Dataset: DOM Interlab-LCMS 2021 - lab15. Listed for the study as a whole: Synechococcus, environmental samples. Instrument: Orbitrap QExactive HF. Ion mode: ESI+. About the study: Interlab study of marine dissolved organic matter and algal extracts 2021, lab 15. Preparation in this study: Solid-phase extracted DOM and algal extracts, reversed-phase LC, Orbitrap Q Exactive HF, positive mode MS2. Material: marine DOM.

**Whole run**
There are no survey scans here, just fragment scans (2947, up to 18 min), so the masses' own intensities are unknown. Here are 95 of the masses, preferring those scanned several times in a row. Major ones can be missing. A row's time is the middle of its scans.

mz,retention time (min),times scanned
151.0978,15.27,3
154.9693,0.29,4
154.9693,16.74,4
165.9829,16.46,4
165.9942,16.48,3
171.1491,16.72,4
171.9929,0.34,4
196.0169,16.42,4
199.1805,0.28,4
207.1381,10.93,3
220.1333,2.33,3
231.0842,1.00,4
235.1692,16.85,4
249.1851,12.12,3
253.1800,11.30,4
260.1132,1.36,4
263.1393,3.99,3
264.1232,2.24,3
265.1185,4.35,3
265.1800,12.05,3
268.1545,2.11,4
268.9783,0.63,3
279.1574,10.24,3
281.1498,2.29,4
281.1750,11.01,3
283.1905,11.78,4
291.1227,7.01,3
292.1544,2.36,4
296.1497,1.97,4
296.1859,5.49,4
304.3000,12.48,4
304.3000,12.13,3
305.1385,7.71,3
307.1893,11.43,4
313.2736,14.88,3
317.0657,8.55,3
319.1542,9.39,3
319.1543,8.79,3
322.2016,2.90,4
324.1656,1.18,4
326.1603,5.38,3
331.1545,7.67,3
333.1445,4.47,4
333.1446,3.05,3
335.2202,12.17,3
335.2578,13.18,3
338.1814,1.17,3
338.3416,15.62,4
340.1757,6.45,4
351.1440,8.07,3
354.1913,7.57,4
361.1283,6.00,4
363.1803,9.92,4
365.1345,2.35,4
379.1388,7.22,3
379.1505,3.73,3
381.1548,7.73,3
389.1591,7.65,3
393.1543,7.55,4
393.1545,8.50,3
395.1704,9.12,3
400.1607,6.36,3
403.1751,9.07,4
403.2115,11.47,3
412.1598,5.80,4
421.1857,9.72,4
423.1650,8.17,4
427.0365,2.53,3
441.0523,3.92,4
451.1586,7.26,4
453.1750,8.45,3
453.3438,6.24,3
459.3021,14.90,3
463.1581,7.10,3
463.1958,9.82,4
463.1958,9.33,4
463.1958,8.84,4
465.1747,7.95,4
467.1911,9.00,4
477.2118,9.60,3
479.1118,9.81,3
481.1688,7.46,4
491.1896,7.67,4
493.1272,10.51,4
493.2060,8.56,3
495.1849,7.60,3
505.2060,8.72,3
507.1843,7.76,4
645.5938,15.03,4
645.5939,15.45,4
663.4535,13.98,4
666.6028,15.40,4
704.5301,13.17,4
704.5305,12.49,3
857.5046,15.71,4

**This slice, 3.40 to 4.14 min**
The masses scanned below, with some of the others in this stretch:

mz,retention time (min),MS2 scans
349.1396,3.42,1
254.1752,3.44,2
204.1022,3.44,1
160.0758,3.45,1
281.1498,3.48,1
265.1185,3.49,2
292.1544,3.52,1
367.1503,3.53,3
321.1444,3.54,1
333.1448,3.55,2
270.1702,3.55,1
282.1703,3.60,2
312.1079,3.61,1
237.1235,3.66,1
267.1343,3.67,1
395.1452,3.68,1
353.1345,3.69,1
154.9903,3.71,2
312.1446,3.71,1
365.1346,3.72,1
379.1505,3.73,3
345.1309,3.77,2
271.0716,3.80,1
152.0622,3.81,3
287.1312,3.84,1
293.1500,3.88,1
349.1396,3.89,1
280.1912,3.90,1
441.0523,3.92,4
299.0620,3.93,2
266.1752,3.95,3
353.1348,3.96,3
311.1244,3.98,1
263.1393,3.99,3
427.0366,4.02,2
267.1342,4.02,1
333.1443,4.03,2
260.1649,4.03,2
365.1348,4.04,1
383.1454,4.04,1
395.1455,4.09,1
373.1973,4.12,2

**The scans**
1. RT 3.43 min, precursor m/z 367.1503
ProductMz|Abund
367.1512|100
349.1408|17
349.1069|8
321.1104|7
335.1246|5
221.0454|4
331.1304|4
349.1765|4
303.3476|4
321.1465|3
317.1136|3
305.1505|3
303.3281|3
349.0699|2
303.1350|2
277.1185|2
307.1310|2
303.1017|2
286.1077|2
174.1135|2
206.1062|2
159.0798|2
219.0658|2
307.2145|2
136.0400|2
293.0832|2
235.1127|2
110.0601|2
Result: Mass differences fit H2O to 349.1408, CH4O to 335.1246, 2 H2O to 331.1304, C2H6O to 321.1104. Fragment formulas: 349.1408 C17H21N2O6+, 335.1246 C16H19N2O6+, 321.1104 C15H17N2O6+, 221.0454 C11H9O5+. Tentative composition C17H23N2O7+.

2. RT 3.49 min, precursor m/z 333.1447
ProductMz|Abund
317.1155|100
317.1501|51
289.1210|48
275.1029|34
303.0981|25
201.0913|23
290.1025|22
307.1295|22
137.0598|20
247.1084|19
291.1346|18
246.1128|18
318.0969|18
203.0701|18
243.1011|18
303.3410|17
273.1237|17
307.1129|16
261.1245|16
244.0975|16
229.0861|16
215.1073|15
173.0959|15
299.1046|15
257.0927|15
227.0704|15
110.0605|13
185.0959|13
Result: Mass differences fit C2H2O to 291.1346, C2H4O2 to 273.1237. The ion is C17H21N2O5+. This scan alone may not settle the call.

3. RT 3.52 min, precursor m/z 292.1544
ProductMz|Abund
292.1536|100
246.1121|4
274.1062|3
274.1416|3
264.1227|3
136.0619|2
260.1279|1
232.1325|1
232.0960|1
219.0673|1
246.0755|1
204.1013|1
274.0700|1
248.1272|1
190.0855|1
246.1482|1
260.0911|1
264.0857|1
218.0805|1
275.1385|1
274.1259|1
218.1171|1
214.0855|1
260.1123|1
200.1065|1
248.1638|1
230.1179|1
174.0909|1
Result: Mass differences fit CH4O to 260.1279. By mass alone: 136.0619 C5H6N5+. No formula scored well. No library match.

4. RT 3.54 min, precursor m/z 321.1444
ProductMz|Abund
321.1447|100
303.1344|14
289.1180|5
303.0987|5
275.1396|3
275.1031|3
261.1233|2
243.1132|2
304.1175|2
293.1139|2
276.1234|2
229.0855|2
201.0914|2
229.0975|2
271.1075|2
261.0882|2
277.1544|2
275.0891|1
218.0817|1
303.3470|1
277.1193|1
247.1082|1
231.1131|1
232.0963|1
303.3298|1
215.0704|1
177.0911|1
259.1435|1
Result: Fragments: 303.1344 C16H19N2O4+, 275.1396 C15H19N2O3+, 275.1031 C14H15N2O4+, 243.1132 C14H15N2O2+. The ion is C16H21N2O5+.

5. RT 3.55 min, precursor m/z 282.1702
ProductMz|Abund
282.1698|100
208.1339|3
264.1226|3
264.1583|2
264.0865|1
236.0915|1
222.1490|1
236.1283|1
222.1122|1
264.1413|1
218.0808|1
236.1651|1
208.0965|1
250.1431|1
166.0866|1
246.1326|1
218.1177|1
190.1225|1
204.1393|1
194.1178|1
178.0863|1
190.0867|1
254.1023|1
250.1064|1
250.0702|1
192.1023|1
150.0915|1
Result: Mass differences fit CH2O2 to 236.1651, C2H6O to 236.1283, C2H4O2 to 222.1490. Assigned ions: 222.1490 C13H20NO2+, 208.1339 C12H18NO2+. Likely formula C15H23NO4 ([M+H]+, ion C15H24NO4+).

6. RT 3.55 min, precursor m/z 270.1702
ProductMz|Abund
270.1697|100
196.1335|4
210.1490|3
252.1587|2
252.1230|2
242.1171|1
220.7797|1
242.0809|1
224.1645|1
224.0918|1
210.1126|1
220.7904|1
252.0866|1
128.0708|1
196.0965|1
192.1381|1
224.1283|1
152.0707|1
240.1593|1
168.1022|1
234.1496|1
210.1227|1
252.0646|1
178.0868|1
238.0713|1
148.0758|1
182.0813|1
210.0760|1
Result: Mass differences fit CH2O to 240.1593, CH2O2 to 224.1645, C2H6O to 224.1283, C2H4O2 to 210.1490. Fragment formulas: 224.1645 C13H22NO2+, 210.1490 C12H20NO2+, 210.1126 C11H16NO3+, 196.1335 C11H18NO2+. The ion is C14H24NO4+.

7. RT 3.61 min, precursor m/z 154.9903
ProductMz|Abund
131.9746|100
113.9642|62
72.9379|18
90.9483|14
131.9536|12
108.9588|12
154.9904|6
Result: Likely inorganic or metal-containing ion.

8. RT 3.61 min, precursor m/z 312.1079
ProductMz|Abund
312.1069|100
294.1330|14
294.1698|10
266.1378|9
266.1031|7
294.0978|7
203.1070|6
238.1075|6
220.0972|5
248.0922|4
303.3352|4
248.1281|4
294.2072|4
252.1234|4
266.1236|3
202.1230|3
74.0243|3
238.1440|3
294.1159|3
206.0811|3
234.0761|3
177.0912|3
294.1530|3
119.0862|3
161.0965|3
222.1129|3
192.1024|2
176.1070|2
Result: Mass differences fit H2O to 294.0978, CH2O2 to 266.1031, CH2O2 + H2O to 248.0922, C2H2O3 to 238.1075. By mass alone: 119.0862 C9H11+, 74.0243 C2H4NO2+. No formula scored well. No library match.

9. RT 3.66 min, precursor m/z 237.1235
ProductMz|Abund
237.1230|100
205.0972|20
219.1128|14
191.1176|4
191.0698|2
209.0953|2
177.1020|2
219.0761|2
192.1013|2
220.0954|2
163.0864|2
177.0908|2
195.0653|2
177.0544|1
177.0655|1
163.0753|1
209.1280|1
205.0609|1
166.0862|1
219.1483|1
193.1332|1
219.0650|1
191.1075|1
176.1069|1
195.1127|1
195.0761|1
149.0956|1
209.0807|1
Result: Mass differences fit H2O to 219.1128, CH4O to 205.0972, CH2O2 to 191.1176, C2H4O2 to 177.1020. The ion is C12H17N2O3+. This scan alone may not settle the call.

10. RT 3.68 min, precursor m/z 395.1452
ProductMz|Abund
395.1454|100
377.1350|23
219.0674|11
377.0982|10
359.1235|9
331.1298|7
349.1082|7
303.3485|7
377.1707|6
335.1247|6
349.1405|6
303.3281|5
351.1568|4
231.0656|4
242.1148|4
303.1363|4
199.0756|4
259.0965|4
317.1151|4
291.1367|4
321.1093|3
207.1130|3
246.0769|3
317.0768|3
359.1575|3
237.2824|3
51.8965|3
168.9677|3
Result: Mass differences fit H2O to 377.1350, CH2O2 to 349.1405, C2H4O2 to 335.1247, CH2O2 + H2O to 331.1298. Assigned product ions: 377.1350 C18H21N2O7+, 335.1247 C16H19N2O6+, 331.1298 C17H19N2O5+. Tentative composition C18H23N2O8+.

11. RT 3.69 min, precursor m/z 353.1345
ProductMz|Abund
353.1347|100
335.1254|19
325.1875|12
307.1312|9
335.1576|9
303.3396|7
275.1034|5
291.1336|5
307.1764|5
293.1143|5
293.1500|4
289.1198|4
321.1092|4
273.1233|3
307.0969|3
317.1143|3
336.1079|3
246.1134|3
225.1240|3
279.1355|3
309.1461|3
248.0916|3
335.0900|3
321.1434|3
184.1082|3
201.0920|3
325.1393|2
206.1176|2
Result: Mass differences fit H2O to 335.1254, CH2O2 to 307.1312, C2H4O2 to 293.1143, CH2O2 + H2O to 289.1198. Assigned product ions: 335.1254 C16H19N2O6+, 321.1092 C15H17N2O6+, 307.1312 C15H19N2O5+, 293.1143 C14H17N2O5+, 289.1198 C15H17N2O4+, 275.1034 C14H15N2O4+. Tentative composition C16H21N2O7+.
Chance of each structure for C16H20N2O7 [M+H]+: COC(=O)C1=CC(=CC=[N+]2CC(O)CCC2C(=O)[O-])CC(C(=O)O)N1 (in silico) 0.09; O=C(O)C1=NC(C(=O)O)CC(C=CN2CCCC2C(=O)OCCO)=C1 (in silico) 0.05; not listed 0.86

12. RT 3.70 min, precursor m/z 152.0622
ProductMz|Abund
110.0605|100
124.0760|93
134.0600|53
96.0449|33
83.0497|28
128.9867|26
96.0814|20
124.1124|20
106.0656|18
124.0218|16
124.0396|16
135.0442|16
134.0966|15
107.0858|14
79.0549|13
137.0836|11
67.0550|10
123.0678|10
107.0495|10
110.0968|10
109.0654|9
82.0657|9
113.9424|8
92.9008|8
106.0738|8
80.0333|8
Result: No formula scored well. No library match.

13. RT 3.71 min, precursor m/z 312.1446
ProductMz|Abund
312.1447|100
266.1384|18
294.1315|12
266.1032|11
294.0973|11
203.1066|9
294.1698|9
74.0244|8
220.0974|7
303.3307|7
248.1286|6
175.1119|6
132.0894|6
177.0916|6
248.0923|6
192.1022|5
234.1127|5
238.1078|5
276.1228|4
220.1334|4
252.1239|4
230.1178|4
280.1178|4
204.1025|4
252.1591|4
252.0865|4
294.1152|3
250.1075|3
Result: Mass differences fit C2H6O to 266.1032, C2H4O2 to 252.1239, CH2O2 + H2O to 248.1286. Peaks explained: 266.1032 C13H16NO5+, 248.1286 C14H18NO3+, 220.0974 C12H14NO3+, 203.1066 C13H15O2+, 175.1119 C12H15O+, 74.0244 C2H4NO2+. Likely formula C15H21NO6 ([M+H]+, ion C15H22NO6+).
Chance of each structure for C15H21NO6 [M+H]+: Domoic acid, CC(=CC=CC(C)C(=O)O)C1CNC(C(=O)O)C1CC(=O)O 0.32; not listed 0.68

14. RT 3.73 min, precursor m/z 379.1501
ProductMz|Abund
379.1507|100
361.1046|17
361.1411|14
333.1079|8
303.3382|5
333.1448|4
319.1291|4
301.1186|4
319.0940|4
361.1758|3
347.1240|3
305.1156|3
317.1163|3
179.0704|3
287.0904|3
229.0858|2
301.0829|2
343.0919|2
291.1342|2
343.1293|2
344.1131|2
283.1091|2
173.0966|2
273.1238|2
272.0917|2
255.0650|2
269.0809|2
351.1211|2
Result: Mass differences fit H2O to 361.1411, CH4O to 347.1240, CH2O2 to 333.1448, C2H4O2 to 319.1291. Peaks explained: 361.1411 C18H21N2O6+, 347.1240 C17H19N2O6+, 333.1448 C17H21N2O5+, 319.1291 C16H19N2O5+, 319.0940 C15H15N2O6+, 301.1186 C16H17N2O4+. Tentative composition C18H23N2O7+.

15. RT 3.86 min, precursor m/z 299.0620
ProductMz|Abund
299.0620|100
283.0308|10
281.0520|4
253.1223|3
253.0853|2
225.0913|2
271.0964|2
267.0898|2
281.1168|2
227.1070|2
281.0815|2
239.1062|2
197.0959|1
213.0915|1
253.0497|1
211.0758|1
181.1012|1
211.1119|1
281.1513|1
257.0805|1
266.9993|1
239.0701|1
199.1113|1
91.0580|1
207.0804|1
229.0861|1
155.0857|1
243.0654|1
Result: Mass differences fit H2O to 281.0520. No formula scored well. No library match.

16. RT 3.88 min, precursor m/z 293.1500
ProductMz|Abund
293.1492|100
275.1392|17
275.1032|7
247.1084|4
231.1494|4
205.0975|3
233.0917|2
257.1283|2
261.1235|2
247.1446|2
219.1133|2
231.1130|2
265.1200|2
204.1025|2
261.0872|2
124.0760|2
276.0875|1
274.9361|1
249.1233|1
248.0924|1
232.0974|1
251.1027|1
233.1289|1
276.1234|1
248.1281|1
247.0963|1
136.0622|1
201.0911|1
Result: Fragments: 275.1392 C15H19N2O3+, 247.1084 C13H15N2O3+, 231.1494 C14H19N2O+, 205.0975 C11H13N2O2+. The ion is C15H21N2O4+.

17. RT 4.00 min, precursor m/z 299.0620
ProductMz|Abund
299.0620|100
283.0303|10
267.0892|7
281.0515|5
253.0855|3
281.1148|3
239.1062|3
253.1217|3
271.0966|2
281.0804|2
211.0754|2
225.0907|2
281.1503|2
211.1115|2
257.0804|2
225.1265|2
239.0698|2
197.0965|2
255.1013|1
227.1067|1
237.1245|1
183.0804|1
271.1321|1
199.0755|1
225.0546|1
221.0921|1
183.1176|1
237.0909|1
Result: Mass differences fit H2O to 281.0515. No formula scored well. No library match.

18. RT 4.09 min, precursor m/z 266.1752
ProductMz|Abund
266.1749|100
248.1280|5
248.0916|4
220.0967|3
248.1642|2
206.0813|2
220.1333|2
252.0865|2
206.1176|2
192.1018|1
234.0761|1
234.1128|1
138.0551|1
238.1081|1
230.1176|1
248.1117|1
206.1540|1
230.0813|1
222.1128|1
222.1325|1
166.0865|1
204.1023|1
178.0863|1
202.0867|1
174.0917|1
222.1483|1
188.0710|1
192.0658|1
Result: Mass differences fit H2O to 248.1642, C2H6O to 220.1333, C2H4O2 to 206.1540. Fragments: 220.1333 C13H18NO2+, 206.1176 C12H16NO2+, 192.1018 C11H14NO2+, 138.0551 C7H8NO2+. Tentative composition C15H24NO3+.

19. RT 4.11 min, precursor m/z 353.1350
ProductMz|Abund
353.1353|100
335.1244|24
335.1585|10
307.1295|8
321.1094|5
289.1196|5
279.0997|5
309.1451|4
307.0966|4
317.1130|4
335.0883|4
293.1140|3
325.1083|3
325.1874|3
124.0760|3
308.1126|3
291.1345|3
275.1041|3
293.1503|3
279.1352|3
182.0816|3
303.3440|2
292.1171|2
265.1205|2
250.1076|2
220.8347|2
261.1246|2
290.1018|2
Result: Mass differences fit H2O to 335.1244, CH4O to 321.1094, CH2O2 to 307.1295, CH2O2 + H2O to 289.1196. Peaks explained: 335.1244 C16H19N2O6+, 321.1094 C15H17N2O6+, 309.1451 C15H21N2O5+, 307.1295 C15H19N2O5+, 289.1196 C15H17N2O4+, 279.0997 C13H15N2O5+. Tentative composition C16H21N2O7+.

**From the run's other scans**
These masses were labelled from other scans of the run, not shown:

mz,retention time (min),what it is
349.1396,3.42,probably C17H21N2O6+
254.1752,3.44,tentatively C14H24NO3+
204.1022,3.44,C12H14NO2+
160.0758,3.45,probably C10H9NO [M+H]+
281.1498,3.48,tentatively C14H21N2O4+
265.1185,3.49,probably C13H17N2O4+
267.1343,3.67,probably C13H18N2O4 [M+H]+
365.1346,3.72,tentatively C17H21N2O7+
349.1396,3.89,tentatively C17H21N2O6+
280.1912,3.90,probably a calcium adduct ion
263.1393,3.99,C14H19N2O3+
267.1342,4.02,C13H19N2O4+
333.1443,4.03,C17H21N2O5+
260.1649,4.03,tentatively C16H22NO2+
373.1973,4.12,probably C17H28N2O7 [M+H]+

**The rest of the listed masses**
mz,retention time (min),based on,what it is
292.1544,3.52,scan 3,no label
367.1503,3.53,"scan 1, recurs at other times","tentatively C17H23N2O7+ (perhaps background, or a peak's tail)"
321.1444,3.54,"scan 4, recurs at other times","C16H21N2O5+ (perhaps background, or a peak's tail)"
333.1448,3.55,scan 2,probably C17H21N2O5+
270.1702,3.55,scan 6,probably C14H24NO4+
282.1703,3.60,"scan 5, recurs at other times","probably C15H23NO4 [M+H]+ (perhaps background, or a peak's tail)"
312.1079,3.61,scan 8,no label
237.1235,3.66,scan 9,probably C12H17N2O3+
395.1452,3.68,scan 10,tentatively C18H23N2O8+
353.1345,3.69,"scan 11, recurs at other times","tentatively C16H21N2O7+ (perhaps background, or a peak's tail)"
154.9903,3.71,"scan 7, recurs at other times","probably an inorganic or metal-containing ion (perhaps background, or a peak's tail)"
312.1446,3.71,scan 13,probably C15H21NO6 [M+H]+
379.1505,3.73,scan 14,tentatively C18H23N2O7+
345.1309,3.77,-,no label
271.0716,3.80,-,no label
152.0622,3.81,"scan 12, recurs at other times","no label (perhaps background, or a peak's tail)"
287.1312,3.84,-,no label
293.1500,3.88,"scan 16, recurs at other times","C15H21N2O4+ (perhaps background, or a peak's tail)"
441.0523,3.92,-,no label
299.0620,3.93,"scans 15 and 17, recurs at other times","no label (perhaps background, or a peak's tail)"
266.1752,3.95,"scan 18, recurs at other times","tentatively C15H24NO3+ (perhaps background, or a peak's tail)"
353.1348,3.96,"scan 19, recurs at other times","tentatively C16H21N2O7+ (perhaps background, or a peak's tail)"
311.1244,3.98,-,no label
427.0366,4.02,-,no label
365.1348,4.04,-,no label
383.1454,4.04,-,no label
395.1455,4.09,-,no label